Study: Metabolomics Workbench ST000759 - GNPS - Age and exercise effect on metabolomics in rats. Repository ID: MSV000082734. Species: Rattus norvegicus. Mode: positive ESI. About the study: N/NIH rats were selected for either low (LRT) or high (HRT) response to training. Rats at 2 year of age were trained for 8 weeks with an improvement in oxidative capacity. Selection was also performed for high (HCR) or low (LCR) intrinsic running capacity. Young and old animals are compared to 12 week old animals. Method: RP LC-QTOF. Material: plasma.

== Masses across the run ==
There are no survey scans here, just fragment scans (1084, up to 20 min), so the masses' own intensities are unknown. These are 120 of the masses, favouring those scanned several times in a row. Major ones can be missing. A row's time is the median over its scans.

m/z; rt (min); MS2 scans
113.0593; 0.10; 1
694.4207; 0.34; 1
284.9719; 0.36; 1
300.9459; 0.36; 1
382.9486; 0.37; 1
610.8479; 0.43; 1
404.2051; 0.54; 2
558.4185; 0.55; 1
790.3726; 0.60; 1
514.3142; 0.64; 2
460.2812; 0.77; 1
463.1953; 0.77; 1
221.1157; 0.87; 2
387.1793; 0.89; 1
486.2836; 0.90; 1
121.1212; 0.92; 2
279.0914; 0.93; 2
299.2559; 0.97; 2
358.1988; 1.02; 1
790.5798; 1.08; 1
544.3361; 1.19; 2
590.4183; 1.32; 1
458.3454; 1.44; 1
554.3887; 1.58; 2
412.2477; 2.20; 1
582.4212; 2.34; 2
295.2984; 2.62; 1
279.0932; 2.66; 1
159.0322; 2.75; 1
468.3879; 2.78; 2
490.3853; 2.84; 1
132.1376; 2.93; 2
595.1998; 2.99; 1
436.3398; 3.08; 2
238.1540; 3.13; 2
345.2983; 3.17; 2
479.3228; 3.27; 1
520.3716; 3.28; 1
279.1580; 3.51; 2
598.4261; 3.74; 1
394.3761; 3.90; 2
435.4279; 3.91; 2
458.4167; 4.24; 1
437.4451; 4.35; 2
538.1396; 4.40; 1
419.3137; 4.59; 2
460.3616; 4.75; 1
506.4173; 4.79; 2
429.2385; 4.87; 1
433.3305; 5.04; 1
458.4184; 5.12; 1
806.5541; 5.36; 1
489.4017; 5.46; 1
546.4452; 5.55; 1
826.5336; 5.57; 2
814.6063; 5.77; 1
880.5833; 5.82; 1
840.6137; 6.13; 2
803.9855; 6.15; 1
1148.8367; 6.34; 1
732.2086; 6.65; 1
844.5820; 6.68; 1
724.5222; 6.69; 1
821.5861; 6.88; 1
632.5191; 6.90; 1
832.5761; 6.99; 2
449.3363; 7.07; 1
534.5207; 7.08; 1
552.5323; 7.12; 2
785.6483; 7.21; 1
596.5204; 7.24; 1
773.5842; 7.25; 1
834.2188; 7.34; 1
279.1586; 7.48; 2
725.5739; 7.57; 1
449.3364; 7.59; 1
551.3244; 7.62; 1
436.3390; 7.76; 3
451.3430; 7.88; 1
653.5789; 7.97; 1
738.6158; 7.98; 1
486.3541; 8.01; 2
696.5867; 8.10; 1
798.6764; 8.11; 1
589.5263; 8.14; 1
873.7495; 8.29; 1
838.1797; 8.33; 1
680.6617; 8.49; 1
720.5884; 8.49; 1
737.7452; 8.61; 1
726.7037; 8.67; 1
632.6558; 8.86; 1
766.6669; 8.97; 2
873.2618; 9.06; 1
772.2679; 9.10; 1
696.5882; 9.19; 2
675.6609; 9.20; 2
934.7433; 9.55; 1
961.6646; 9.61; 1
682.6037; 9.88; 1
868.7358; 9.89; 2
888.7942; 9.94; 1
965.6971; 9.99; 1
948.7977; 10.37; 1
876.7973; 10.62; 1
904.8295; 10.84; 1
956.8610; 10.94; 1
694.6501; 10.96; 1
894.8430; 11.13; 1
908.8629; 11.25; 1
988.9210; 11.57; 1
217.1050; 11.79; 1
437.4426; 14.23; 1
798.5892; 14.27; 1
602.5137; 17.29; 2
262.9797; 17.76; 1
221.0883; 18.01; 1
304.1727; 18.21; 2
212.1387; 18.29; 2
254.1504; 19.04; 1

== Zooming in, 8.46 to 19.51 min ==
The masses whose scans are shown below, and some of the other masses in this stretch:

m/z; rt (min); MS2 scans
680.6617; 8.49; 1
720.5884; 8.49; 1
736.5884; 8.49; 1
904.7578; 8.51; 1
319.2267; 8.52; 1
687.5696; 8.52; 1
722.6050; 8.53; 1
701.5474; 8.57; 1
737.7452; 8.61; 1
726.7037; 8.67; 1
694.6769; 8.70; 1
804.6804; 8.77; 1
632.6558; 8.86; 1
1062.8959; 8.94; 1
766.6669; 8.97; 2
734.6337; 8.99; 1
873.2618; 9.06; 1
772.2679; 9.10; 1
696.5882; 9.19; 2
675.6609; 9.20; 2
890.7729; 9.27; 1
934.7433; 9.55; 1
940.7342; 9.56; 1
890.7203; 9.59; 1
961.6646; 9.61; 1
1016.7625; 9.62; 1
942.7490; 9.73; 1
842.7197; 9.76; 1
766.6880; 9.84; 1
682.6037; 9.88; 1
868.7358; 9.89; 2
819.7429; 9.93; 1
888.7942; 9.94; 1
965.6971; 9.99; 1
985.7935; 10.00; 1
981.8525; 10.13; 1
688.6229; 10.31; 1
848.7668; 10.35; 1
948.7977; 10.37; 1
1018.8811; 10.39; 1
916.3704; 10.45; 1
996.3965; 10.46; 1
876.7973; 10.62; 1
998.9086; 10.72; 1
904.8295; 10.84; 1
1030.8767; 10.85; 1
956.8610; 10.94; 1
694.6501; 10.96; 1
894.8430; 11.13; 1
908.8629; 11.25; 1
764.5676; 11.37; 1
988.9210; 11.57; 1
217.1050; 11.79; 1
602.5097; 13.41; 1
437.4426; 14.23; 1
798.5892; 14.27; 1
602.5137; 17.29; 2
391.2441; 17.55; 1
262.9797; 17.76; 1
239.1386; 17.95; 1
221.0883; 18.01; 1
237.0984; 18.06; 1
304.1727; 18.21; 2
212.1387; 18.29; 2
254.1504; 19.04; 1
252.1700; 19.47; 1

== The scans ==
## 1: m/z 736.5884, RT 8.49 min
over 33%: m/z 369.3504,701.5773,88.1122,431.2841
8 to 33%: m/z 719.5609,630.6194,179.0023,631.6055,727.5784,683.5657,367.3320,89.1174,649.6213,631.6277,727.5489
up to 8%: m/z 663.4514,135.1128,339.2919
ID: Ion formula probably C47H78NO5+.
Assigned peaks: 369.3504 C27H45+ | 631.6055 C45H77N+• | 683.5657 C47H73NO2+• | 701.5773 C47H75NO3+• | 719.5609 C47H75O5+

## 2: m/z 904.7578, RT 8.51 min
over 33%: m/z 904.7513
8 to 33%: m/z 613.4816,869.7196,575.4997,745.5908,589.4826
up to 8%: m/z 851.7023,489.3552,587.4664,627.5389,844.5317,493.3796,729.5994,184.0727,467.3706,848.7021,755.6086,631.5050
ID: The ion is C55H102NO8+. Likely class: Glycerolipids.
Assigned peaks: 467.3706 C28H51O5+ | 489.3552 C30H49O5+ | 493.3796 C37H49+ | 575.4997 C37H67O4+ | 587.4664 C37H63O5+ | 589.4826 C37H65O5+ | 729.5994 C46H81O6+ | 848.7021 C51H94NO8+ | 869.7196 C55H97O7+ | 904.7513 precursor

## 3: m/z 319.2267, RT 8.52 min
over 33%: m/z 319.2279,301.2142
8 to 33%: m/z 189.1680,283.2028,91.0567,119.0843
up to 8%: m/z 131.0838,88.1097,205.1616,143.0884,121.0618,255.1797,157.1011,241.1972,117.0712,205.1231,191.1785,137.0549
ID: The ion is C20H31O3+.

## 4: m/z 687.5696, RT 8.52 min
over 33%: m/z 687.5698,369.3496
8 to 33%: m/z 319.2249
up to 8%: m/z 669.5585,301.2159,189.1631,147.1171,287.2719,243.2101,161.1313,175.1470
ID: Tentative formulas, best first: C47H75O3+, score 0.64. Top candidate: [M+H]+ of C47H74O3. Assuming C47H75O3+: fragments: 669.5585 C47H73O2+, 369.3496 C27H45+, 319.2249 C20H31O3+, 301.2159 C20H29O2+.

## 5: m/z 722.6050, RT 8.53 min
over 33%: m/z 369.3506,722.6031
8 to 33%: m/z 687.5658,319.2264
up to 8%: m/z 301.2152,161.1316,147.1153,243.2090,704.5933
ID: [M+NH4]+ of CE 20:4;O2, C47H76O4.
Assigned peaks: 301.2152 C20H29O2+ | 319.2264 C20H31O3+ | 369.3506 C27H45+ | 687.5658 C47H75O3+ | 722.6031 precursor

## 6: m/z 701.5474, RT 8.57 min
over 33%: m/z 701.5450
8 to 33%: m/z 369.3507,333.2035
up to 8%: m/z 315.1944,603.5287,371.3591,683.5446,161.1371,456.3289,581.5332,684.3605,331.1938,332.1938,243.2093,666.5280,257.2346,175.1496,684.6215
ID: Ion formula probably C47H73O4+. Likely class: Steroids and steroid derivatives. A better scan would help confirm this.
Assigned peaks: 315.1944 C20H27O3+ | 333.2035 C20H29O4+ | 369.3507 C27H45+ | 701.5450 precursor

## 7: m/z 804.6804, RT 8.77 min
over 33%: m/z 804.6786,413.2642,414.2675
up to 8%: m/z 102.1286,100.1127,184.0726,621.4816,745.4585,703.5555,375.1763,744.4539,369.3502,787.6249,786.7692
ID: Low-mass fragments fit 102.1286 C6H16N+, 100.1127 C6H14N+.

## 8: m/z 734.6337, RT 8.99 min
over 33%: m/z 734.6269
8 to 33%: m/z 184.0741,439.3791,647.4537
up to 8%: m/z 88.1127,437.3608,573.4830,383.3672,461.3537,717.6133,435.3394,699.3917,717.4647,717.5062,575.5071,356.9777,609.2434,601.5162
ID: Neutral losses: NH3 to 717.6133. Low-mass fragments fit 88.1127 C5H14N+.

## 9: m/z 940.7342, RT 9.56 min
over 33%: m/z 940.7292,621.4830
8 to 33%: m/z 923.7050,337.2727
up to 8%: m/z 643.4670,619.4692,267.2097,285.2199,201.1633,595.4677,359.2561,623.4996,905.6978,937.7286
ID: [M+NH4]+ of TG 58:12, C61H94O6 (rule-based lipid annotation).
Assigned peaks: 201.1633 C15H21+ | 267.2097 C20H27+ | 285.2199 C20H29O+ | 337.2727 C21H37O3+ | 595.4677 C39H63O4+ | 619.4692 C41H63O4+ | 621.4830 C41H65O4+ | 643.4670 C43H63O4+ | 923.7050 C61H95O6+ | 940.7292 precursor

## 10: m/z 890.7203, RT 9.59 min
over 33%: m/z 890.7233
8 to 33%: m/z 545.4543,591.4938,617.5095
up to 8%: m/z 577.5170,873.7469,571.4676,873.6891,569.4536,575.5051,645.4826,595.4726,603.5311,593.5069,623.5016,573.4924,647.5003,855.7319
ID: The ion is C57H96NO6+. Likely class: Glycerolipids.
Assigned peaks: 545.4543 C35H61O4+ | 569.4536 C37H61O4+ | 571.4676 C37H63O4+ | 577.5170 C37H69O4+ | 591.4938 C37H67O5+ | 595.4726 C39H63O4+ | 603.5311 C39H71O4+ | 617.5095 C39H69O5+ | 623.5016 C41H67O4+ | 645.4826 C43H65O4+ | 647.5003 C43H67O4+ | 873.6891 C57H93O6+ | 890.7233 precursor

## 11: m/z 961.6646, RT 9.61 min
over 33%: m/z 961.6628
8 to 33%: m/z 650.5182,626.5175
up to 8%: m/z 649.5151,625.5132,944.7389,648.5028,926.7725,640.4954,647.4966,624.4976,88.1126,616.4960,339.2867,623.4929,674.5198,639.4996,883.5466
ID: Comes out with scan 9, and together they fit one molecule, C61H94O6, as [M+NH4]+ there and [M+K]+ here. That would make the ion C61H94KO6+.
Assigned peaks: 339.2867 C21H39O3+ | 623.4929 C43H68K+ | 624.4976 C43H69K+• | 626.5175 C43H71K+• | 640.4954 C43H69KO+• | 648.5028 C45H69K+• | 650.5182 C45H71K+• | 961.6628 precursor

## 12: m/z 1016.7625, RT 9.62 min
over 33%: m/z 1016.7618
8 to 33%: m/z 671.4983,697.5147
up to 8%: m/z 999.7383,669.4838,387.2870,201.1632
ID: C67H102NO6+; most likely C67H98O6 as [M+NH4]+. No structure assigned. Likely class: Glycerolipids.
Assigned peaks: 201.1632 C15H21+ | 387.2870 C25H39O3+ | 669.4838 C45H65O4+ | 671.4983 C45H67O4+ | 697.5147 C47H69O4+ | 999.7383 C67H99O6+ | 1016.7618 precursor

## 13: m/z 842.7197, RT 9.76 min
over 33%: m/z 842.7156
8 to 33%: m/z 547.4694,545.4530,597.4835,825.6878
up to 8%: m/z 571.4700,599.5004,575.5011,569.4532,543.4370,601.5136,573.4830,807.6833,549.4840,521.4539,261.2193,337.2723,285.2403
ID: The ion is C53H96NO6+. Likely class: Glycerolipids.
Assigned peaks: 261.2193 C18H29O+ | 285.2403 C17H33O3+ | 337.2723 C21H37O3+ | 521.4539 C33H61O4+ | 543.4370 C35H59O4+ | 545.4530 C35H61O4+ | 547.4694 C35H63O4+ | 549.4840 C35H65O4+ | 569.4532 C37H61O4+ | 571.4700 C37H63O4+ | 573.4830 C37H65O4+ | 575.5011 C37H67O4+ | 597.4835 C39H65O4+ | 599.5004 C39H67O4+ | 807.6833 C53H91O5+ | 842.7156 precursor

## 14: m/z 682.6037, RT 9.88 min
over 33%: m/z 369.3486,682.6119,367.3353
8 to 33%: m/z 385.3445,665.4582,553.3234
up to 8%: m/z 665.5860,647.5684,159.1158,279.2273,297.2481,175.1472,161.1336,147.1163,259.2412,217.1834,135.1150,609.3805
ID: [M+NH4]+ of CE 18:2;O, C45H76O3.
Assigned peaks: 159.1158 C12H15+ | 175.1472 C13H19+ | 367.3353 C27H43+ | 369.3486 C27H45+ | 385.3445 C27H45O+ | 665.5860 C45H77O3+ | 682.6119 precursor

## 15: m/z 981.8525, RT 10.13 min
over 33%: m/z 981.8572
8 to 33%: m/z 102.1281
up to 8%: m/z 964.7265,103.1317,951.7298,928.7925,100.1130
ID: Low-mass fragments fit 102.1281 C6H16N+, 100.1130 C6H14N+.

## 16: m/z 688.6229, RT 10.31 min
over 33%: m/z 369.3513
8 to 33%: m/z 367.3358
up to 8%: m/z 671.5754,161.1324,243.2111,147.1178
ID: Tentative formulas, best first: C44H82NO4+, score 0.63. Assuming C44H82NO4+: assigned ions: 369.3513 C27H45+, 367.3358 C27H43+.

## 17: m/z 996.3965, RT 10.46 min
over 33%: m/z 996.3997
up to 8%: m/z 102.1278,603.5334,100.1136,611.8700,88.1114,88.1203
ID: Low-mass fragments fit 102.1278 C6H16N+, 88.1114 C5H14N+.

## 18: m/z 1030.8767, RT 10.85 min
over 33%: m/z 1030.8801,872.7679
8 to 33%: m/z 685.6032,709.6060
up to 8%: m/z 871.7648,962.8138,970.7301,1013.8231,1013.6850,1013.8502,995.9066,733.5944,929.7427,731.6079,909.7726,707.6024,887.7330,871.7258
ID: Ion formula probably C67H116NO6+. Likely class: Glycerolipids.
Assigned peaks: 685.6032 C44H79NO4+• | 871.7648 C55H101NO6+• | 872.7679 C55H102NO6+ | 962.8138 C62H108NO6+ | 1013.8502 C67H113O6+ | 1030.8801 precursor

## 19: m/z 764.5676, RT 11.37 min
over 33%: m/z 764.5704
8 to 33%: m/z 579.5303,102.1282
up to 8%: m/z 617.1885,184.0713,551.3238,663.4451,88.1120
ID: Low-mass fragments fit 102.1282 C6H16N+, 88.1120 C5H14N+.

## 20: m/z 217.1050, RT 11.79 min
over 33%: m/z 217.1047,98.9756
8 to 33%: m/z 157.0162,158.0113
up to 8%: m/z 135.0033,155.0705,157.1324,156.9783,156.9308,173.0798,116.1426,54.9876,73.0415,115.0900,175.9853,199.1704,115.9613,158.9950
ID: Unassigned.

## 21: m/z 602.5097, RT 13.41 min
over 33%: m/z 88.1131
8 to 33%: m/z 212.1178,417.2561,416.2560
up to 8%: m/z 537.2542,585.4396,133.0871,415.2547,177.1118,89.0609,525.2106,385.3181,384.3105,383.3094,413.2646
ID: Tentative formulas, best first: C38H68NO4+, score 0.38. Low-mass fragments fit 88.1131 C5H14N+.

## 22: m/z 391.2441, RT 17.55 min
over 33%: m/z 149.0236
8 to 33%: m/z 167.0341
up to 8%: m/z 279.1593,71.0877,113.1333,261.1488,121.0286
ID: Tentative formulas, best first: C23H35O5+, score 0.44.

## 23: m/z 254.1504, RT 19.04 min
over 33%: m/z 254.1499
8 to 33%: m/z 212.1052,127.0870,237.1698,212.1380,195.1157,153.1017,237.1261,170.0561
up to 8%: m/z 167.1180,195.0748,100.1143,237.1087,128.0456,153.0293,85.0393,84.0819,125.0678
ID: Neutral losses: NH3 to 237.1261, C3H6 to 212.1052. Low-mass fragments fit 127.0870 C6H11N2O+, 85.0393 C3H5N2O+.

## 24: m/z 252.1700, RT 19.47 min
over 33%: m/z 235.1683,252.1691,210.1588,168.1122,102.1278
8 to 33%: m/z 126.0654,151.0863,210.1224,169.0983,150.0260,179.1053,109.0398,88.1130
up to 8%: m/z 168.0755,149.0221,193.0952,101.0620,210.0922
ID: Tentative formulas, best first: C13H22N3O2+, score 0.22. Low-mass fragments fit 126.0654 C5H8N3O+, 102.1278 C6H16N+, 88.1130 C5H14N+.

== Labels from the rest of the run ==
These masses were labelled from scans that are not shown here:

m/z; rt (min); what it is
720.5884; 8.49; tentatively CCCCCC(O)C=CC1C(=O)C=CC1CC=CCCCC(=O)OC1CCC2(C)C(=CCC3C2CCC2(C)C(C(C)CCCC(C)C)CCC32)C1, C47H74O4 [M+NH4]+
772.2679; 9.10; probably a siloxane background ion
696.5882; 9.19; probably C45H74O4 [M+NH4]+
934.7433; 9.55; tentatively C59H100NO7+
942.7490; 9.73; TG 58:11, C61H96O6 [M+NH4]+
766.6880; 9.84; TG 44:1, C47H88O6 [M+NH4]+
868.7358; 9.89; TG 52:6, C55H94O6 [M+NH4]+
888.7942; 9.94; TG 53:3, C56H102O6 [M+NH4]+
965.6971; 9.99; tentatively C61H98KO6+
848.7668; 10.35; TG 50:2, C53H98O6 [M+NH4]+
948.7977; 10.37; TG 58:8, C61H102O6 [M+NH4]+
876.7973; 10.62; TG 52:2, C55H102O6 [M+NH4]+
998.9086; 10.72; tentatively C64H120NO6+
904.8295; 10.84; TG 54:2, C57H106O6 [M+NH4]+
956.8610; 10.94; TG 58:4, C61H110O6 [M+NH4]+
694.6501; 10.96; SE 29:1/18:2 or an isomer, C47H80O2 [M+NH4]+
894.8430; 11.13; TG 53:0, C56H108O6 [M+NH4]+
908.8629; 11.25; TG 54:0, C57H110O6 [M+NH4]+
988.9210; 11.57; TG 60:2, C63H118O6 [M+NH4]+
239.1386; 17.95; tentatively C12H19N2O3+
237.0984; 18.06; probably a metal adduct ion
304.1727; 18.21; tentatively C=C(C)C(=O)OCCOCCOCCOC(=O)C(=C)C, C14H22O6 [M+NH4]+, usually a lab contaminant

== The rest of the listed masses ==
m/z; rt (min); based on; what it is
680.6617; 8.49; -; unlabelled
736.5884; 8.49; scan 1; tentatively C47H78NO5+
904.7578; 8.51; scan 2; C55H102NO8+
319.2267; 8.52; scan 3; probably C20H31O3+
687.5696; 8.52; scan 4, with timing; probably [M+H-H2O]+ of the molecule that gives 722.6050 (CE 20:4;O2)
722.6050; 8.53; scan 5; CE 20:4;O2, C47H76O4 [M+NH4]+
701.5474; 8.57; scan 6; tentatively C47H73O4+
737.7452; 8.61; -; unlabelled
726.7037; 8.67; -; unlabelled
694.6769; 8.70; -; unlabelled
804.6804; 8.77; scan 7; unlabelled
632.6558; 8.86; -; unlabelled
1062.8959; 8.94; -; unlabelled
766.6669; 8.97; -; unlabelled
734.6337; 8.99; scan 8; unlabelled
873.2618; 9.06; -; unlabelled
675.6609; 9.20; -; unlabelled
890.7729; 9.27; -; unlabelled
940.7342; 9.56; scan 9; TG 58:12, C61H94O6 [M+NH4]+
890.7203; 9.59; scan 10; C57H96NO6+
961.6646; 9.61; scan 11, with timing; probably [M+K]+ of the molecule that gives 940.7342 (TG 58:12)
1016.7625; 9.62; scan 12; probably C67H98O6 [M+NH4]+
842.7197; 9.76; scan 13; C53H96NO6+
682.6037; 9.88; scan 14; CE 18:2;O, C45H76O3 [M+NH4]+
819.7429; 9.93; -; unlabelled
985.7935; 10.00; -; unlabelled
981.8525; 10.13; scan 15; unlabelled
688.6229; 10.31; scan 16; unlabelled
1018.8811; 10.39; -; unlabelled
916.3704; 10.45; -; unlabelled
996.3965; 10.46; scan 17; unlabelled
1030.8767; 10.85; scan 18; tentatively C67H116NO6+
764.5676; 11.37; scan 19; unlabelled
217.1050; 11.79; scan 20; unlabelled
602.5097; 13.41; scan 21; unlabelled
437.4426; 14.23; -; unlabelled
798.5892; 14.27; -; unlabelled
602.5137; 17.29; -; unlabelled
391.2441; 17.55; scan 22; unlabelled
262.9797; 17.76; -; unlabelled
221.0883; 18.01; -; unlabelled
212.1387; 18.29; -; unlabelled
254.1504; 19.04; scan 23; unlabelled
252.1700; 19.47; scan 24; unlabelled

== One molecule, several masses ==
- At 8.53 min, 2 masses probably come from one molecule, CE 20:4;O2 (C47H76O4): 722.6050 [M+NH4]+ and 687.5696 [M+H-H2O]+.
- At 9.56 min, 2 masses probably come from one molecule, TG 58:12 (C61H94O6): 940.7342 [M+NH4]+ and 961.6646 [M+K]+.